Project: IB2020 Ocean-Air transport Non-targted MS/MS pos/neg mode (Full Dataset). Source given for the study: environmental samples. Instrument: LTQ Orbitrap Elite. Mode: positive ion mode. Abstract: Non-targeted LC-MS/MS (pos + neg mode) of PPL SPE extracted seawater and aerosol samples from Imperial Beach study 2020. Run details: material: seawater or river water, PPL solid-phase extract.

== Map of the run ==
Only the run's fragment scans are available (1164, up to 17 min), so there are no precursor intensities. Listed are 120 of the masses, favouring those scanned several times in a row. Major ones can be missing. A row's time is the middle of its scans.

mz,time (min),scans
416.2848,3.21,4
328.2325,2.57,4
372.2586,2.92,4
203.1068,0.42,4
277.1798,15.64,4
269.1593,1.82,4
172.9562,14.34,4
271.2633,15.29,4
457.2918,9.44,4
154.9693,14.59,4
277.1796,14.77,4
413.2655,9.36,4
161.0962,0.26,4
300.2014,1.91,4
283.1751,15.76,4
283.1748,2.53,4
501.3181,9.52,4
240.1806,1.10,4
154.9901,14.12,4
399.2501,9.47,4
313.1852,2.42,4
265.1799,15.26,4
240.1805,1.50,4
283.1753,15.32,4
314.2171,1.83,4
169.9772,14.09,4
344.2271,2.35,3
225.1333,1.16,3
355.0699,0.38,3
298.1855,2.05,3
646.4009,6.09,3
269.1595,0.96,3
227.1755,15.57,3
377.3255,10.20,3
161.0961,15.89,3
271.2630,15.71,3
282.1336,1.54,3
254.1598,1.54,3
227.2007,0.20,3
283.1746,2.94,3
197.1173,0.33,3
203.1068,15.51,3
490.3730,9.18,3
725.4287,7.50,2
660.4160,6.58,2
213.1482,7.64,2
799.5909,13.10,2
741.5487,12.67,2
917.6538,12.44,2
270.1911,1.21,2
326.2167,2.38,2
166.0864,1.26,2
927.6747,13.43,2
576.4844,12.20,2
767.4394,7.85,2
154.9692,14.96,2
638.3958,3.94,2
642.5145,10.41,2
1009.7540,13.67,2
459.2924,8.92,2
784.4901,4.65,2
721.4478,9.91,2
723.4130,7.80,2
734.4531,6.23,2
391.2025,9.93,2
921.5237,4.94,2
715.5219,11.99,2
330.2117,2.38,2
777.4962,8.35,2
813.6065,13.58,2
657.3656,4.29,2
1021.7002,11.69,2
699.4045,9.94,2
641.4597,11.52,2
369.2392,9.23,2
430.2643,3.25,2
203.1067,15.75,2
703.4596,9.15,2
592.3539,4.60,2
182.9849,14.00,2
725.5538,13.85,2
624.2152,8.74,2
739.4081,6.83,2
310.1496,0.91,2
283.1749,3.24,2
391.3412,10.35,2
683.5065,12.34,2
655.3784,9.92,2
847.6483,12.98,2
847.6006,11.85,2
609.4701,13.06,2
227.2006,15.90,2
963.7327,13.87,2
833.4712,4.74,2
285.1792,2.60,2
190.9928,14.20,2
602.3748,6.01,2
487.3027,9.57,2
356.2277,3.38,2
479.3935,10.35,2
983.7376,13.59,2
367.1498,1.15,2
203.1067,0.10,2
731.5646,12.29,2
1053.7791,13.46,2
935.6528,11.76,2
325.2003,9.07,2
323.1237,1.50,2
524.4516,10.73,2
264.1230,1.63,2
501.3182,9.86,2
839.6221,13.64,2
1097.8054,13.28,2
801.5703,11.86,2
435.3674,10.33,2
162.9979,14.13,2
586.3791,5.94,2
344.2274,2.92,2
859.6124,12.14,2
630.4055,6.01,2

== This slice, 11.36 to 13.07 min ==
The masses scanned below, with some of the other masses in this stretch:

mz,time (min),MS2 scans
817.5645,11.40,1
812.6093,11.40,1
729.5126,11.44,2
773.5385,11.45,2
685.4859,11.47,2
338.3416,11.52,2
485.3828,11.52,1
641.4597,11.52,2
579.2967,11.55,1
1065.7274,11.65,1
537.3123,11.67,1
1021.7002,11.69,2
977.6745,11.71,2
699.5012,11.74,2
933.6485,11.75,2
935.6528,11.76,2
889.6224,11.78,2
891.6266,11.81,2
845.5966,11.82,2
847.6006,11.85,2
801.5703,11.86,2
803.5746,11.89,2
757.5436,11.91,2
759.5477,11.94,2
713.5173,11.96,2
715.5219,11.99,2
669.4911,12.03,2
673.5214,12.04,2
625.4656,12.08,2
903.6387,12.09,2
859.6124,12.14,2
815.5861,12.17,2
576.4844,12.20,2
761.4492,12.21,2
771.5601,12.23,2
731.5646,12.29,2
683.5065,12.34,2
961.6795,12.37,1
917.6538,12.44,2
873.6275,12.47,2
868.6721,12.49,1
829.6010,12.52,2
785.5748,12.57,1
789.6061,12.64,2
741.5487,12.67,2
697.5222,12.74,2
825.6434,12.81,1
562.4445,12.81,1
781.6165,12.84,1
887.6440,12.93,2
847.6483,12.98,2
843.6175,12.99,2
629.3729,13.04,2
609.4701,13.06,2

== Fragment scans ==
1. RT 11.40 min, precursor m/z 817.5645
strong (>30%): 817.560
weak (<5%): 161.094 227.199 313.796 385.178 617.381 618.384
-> Ion formula C42H82NaO13+; adduct and structure open. Another ion of the same compound would help confirm this.

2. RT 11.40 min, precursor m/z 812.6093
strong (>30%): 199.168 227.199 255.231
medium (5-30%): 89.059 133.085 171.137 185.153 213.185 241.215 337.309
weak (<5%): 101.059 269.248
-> [M+NH4]+ of C42H82O13; probably CCCCCCCCCCCC(=O)OCCOCCOCCOCCOCCOCCOCCOCCOCCOCCOC(=O)CCCCCCCCC or a near isomer. (p = 0.72)

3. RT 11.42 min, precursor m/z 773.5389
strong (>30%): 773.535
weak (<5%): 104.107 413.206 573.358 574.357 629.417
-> Tentative composition C40H78NaO12+. Another ion of the same compound would help confirm this.

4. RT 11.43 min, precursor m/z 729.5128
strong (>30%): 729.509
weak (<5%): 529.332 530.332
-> Tentatively CCCCCCCCCCCC(=O)OCCOCCOCCOCCOCCOCCOCCOCCOC(=O)CCCCCCCCC or a related isomer (C38H74O11, [M+Na]+). Another ion of the same compound would help confirm this. (p = 0.58)

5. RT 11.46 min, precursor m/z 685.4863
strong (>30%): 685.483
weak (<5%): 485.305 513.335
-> Fragments: 513.335 C26H50NaO8+, 485.305 C24H46NaO8+. Ion C36H70NaO10+, likely [M+Na]+ of C36H70O10; structure open. (p = 0.75).
Structure candidates for C36H70O10 [M+Na]+, most likely first: 46% CCCCCCCCCCCC(=O)OCCOCCOCCOCCOCCOCCOCCOC(=O)CCCCCCCCC; 54% other

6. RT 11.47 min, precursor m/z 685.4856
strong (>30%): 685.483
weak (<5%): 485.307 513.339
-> Assigned ions: 513.339 C26H50NaO8+, 485.307 C24H46NaO8+. Ion C36H70NaO10+, likely [M+Na]+ of C36H70O10; structure open. (p = 0.75).
Structure candidates for C36H70O10 [M+Na]+, most likely first: 46% CCCCCCCCCCCC(=O)OCCOCCOCCOCCOCCOCCOCCOC(=O)CCCCCCCCC; 54% other

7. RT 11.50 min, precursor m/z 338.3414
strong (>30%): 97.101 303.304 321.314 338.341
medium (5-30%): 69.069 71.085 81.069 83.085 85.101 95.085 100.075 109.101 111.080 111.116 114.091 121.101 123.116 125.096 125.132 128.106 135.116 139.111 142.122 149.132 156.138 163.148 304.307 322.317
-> Assigned ions: 321.314 C22H41O+, 303.304 C22H39+. Lipid FA 22:1 amide (C22H43NO, [M+H]+), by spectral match.

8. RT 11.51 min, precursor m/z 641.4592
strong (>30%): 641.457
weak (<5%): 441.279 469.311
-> Fragments: 469.311 C24H46NaO7+, 441.279 C22H42NaO7+. Ion C34H66NaO9+, likely [M+Na]+ of C34H66O9; structure open. (p = 0.83).
Structure candidates for C34H66O9 [M+Na]+, most likely first: 43% CCCCCCCCCCCC(=O)OCCOCCOCCOCCOCCOCCOC(=O)CCCCCCCCC; 57% other

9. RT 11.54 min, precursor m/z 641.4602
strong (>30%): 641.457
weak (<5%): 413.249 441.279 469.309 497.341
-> Ion C34H66NaO9+, likely [M+Na]+ of C34H66O9; structure open. A better scan would help confirm this. (p = 0.77).
Structure candidates for C34H66O9 [M+Na]+, most likely first: 31% CCCCCCCCCCCC(=O)OCCOCCOCCOCCOCCOCCOC(=O)CCCCCCCCC; 69% other

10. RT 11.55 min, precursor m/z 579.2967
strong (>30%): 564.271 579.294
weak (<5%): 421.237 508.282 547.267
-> Ion C35H39N4O4+, likely [M+H]+ of C35H38N4O4; structure open. (p = 0.71).
Structure candidates for C35H38N4O4 [M+H]+, most likely first: 14% CCC1=C(C)C2=NC1=CC1=C(C)C3=C(O)CC(=C4NC(=C(C)C5=NC(=C2)C(C(C)=O)=C5C)C(C)C4CCC(=O)OC)C3=N1; 9% CCC(O)=C1C2=NC(=C1C)C=C1NC(=C3CC(=O)C4=C(C)C(=CC5=NC(=C2)C(C)=C5CC)N=C34)C(CCC(=O)OC)C1C; 77% other

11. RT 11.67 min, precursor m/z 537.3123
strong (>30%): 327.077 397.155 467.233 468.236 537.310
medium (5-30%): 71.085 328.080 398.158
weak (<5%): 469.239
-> Fragment formulas: 467.233 C28H36O4P+, 397.155 C23H26O4P+. Tentatively tris[4-(2-methylbutan-2-yl)phenyl] phosphate, CCC(C)(C)c1ccc(OP(=O)(Oc2ccc(C(C)(C)CC)cc2)Oc2ccc(C(C)(C)CC)cc2)cc1 or a related isomer (C33H45O4P, [M+H]+). (p = 0.50).
Structure candidates for C33H45O4P [M+H]+, most likely first: 42% tris[4-(2-methylbutan-2-yl)phenyl] phosphate, CCC(C)(C)c1ccc(OP(=O)(Oc2ccc(C(C)(C)CC)cc2)Oc2ccc(C(C)(C)CC)cc2)cc1; 10% tris[2-(2-methylbutan-2-yl)phenyl] phosphate, CCC(C)(C)c1ccccc1OP(=O)(Oc1ccccc1C(C)(C)CC)Oc1ccccc1C(C)(C)CC; 48% other

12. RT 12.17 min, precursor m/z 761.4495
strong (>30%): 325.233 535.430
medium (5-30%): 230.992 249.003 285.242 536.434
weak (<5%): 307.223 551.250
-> Peaks explained: 535.430 C31H60NaO5+, 325.233 C17H34NaO4+. Tentatively the lipid SQDG 28:0 (C37H70O12S, [M+Na]+). (p = 0.69)

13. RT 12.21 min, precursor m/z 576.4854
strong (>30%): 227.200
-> Tentative composition C32H66NO7+. A better scan would help confirm this. (p = 0.72)

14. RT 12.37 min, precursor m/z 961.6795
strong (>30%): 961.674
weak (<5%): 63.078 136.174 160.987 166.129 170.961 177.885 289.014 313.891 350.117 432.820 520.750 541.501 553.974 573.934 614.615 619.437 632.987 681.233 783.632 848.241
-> Tentative composition C50H98NaO15+. Another ion of the same compound would help confirm this.

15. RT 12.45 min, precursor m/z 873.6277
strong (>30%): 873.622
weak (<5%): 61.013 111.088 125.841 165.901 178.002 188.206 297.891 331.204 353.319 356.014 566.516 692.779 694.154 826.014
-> Tentative composition C46H90NaO13+. Another ion of the same compound would help confirm this.

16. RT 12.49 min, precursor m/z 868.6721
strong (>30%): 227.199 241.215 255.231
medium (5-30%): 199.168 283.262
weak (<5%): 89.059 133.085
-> Ion C46H94NO13+, likely [M+NH4]+ of C46H90O13; structure open. (p = 0.91).
Structure candidates for C46H90O13 [M+NH4]+, most likely first: 22% CCCCCCCCCCCCCC(=O)OCCOCCOCCOCCOCCOCCOCCOCCOCCOCCOC(=O)CCCCCCCCCCC (in silico); 78% other

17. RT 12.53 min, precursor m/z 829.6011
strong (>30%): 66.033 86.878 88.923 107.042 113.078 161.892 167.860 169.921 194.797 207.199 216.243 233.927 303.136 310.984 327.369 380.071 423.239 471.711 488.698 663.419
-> Tentative composition C44H86NaO12+. Another ion of the same compound would help confirm this. Some main peaks are unassigned, so the spectrum may be mixed.

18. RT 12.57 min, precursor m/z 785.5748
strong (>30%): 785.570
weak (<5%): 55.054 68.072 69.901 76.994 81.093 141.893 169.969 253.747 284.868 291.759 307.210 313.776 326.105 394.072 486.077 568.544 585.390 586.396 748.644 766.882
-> Tentative composition C42H82NaO11+. Another ion of the same compound would help confirm this.

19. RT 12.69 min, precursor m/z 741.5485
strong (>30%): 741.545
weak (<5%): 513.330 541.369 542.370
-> Ion C40H78NaO10+, likely [M+Na]+ of C40H78O10; structure open. (p = 0.87) Class: Glycerolipids. Another ion of the same compound would help confirm this.

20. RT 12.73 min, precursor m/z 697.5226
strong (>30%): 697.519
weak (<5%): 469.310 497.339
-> Tentative composition C38H74NaO9+. Another ion of the same compound would help confirm this.

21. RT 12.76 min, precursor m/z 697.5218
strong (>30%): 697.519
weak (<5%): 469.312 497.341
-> Fragment formulas: 497.341 C26H50NaO7+, 469.312 C24H46NaO7+. Ion C38H74NaO9+, likely [M+Na]+ of C38H74O9; structure open. (p = 0.79).
Structure candidates for C38H74O9 [M+Na]+, most likely first: 13% CCCCCCCCCCCCCC(=O)OCCOCCOCCOCCOCCOCCOC(=O)CCCCCCCCCCC (in silico); 4% CCCCCCCCCCCCCC(=O)OCC(COC(COCCO)COCCO)OC(=O)CCCCCCCCCCCCC; 83% other

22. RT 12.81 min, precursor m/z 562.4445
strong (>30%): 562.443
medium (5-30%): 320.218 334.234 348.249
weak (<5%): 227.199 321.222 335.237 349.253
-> Assigned ions: 348.249 C19H35NNaO3+, 334.234 C18H33NNaO3+, 320.218 C17H31NNaO3+, 227.199 C14H27O2+. Ion C32H61NNaO5+, likely [M+Na]+ of C32H61NO5; structure open. (p = 0.97).
Structure candidates for C32H61NO5 [M+Na]+, most likely first: 14% 2-(8-tetradecanoyloxyhexadecanoylamino)acetic acid, CCCCCCCCCCCCCC(=O)OC(CCCCCCCC)CCCCCCC(=O)NCC(=O)O; 7% CC(C)CCCCCCCCCCC(=O)OC(CCCCCCCCCCC(C)C)CC(=O)NCC(=O)O; 6% CCCCCCCCCCCCCC(=O)OC(CCCCCCCCCCCCC)CC(=O)NCC(=O)O (in silico); 73% other

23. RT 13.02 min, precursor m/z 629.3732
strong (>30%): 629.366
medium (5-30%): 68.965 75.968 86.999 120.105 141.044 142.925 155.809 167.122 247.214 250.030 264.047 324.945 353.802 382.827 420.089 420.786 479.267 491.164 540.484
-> Ion formula C38H55NaO4P+; adduct and structure open. Another ion of the same compound would help confirm this.

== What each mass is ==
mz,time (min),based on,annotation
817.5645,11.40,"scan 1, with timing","probably [M+Na]+ of the molecule that gives 812.6093 (C42H82O13), usually a lab contaminant"
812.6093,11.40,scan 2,"likely CCCCCCCCCCCC(=O)OCCOCCOCCOCCOCCOCCOCCOCCOCCOCCOC(=O)CCCCCCCCC or an isomer, C42H82O13 [M+NH4]+, usually a lab contaminant"
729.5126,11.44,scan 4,"tentatively CCCCCCCCCCCC(=O)OCCOCCOCCOCCOCCOCCOCCOCCOC(=O)CCCCCCCCC or an isomer, C38H74O11 [M+Na]+, usually a lab contaminant"
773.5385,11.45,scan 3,tentatively C40H78NaO12+
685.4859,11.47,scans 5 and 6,probably C36H70O10 [M+Na]+
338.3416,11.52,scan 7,"putatively FA 22:1 amide, C22H43NO [M+H]+, usually a lab contaminant"
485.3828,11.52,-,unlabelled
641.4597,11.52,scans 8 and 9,probably C34H66O9 [M+Na]+
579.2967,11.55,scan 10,probably C35H38N4O4 [M+H]+
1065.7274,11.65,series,"probably an ethoxylated polymer, in a series 44.026 Da apart in neutral mass"
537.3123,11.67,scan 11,"tentatively tris[4-(2-methylbutan-2-yl)phenyl] phosphate or an isomer, C33H45O4P [M+H]+, usually a lab contaminant"
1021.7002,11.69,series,"probably an ethoxylated polymer, in a series 44.026 Da apart in neutral mass"
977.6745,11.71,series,"probably an ethoxylated polymer, in a series 44.026 Da apart in neutral mass"
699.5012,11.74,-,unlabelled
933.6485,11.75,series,"probably an ethoxylated polymer, in a series 44.026 Da apart in neutral mass"
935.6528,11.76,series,"probably an ethoxylated polymer, in a series 44.026 Da apart in neutral mass"
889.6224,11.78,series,"probably an ethoxylated polymer, in a series 44.026 Da apart in neutral mass"
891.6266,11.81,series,"probably an ethoxylated polymer, in a series 44.026 Da apart in neutral mass"
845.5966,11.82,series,"probably an ethoxylated polymer, in a series 44.026 Da apart in neutral mass"
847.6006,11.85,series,"probably an ethoxylated polymer, in a series 44.026 Da apart in neutral mass"
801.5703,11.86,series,"probably an ethoxylated polymer, in a series 44.026 Da apart in neutral mass"
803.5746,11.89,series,"probably an ethoxylated polymer, in a series 44.026 Da apart in neutral mass"
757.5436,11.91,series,"probably an ethoxylated polymer, in a series 44.026 Da apart in neutral mass"
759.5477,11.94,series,"probably an ethoxylated polymer, in a series 44.026 Da apart in neutral mass"
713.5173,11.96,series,"probably an ethoxylated polymer, in a series 44.026 Da apart in neutral mass"
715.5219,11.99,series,"probably an ethoxylated polymer, in a series 44.026 Da apart in neutral mass"
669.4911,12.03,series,"probably an ethoxylated polymer, in a series 44.026 Da apart in neutral mass"
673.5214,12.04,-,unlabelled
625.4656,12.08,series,"probably an ethoxylated polymer, in a series 44.026 Da apart in neutral mass"
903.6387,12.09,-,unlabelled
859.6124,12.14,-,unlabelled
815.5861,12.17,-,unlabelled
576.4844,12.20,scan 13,tentatively C32H66NO7+
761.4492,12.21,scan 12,"tentatively SQDG 28:0, C37H70O12S [M+Na]+"
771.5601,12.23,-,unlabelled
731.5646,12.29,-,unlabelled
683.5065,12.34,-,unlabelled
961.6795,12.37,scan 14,"tentatively C50H98NaO15+, in a PEG-type series, so probably a contaminant"
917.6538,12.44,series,"probably an ethoxylated polymer, in a series 44.026 Da apart in neutral mass"
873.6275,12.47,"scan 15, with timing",probably [M+Na]+ of the molecule that gives 868.6721 (C46H90O13)
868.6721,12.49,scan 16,probably C46H90O13 [M+NH4]+
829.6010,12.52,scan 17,"tentatively C44H86NaO12+ (the spectrum may be mixed), in a PEG-type series, so probably a contaminant"
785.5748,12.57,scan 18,"tentatively C42H82NaO11+, in a PEG-type series, so probably a contaminant"
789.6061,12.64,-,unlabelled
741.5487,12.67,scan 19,"probably C40H78O10 [M+Na]+, in a PEG-type series, so probably a contaminant"
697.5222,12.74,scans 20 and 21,"probably C38H74O9 [M+Na]+, in a PEG-type series, so probably a contaminant"
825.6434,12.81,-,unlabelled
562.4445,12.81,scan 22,probably C32H61NO5 [M+Na]+
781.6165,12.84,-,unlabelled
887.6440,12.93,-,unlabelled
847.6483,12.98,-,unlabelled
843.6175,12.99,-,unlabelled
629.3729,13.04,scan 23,probably C38H55NaO4P+
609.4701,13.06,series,"probably an ethoxylated polymer, in a series 44.026 Da apart in neutral mass"

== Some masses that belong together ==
- At 11.40 min, 2 masses probably come from one molecule, likely CCCCCCCCCCCC(=O)OCCOCCOCCOCCOCCOCCOCCOCCOCCOCCOC(=O)CCCCCCCCC or an isomer (C42H82O13), usually a lab contaminant: 812.6093 [M+NH4]+ and 817.5645 [M+Na]+.
- At 12.49 min, 2 masses probably come from one molecule, C46H90O13: 868.6721 [M+NH4]+ and 873.6275 [M+Na]+.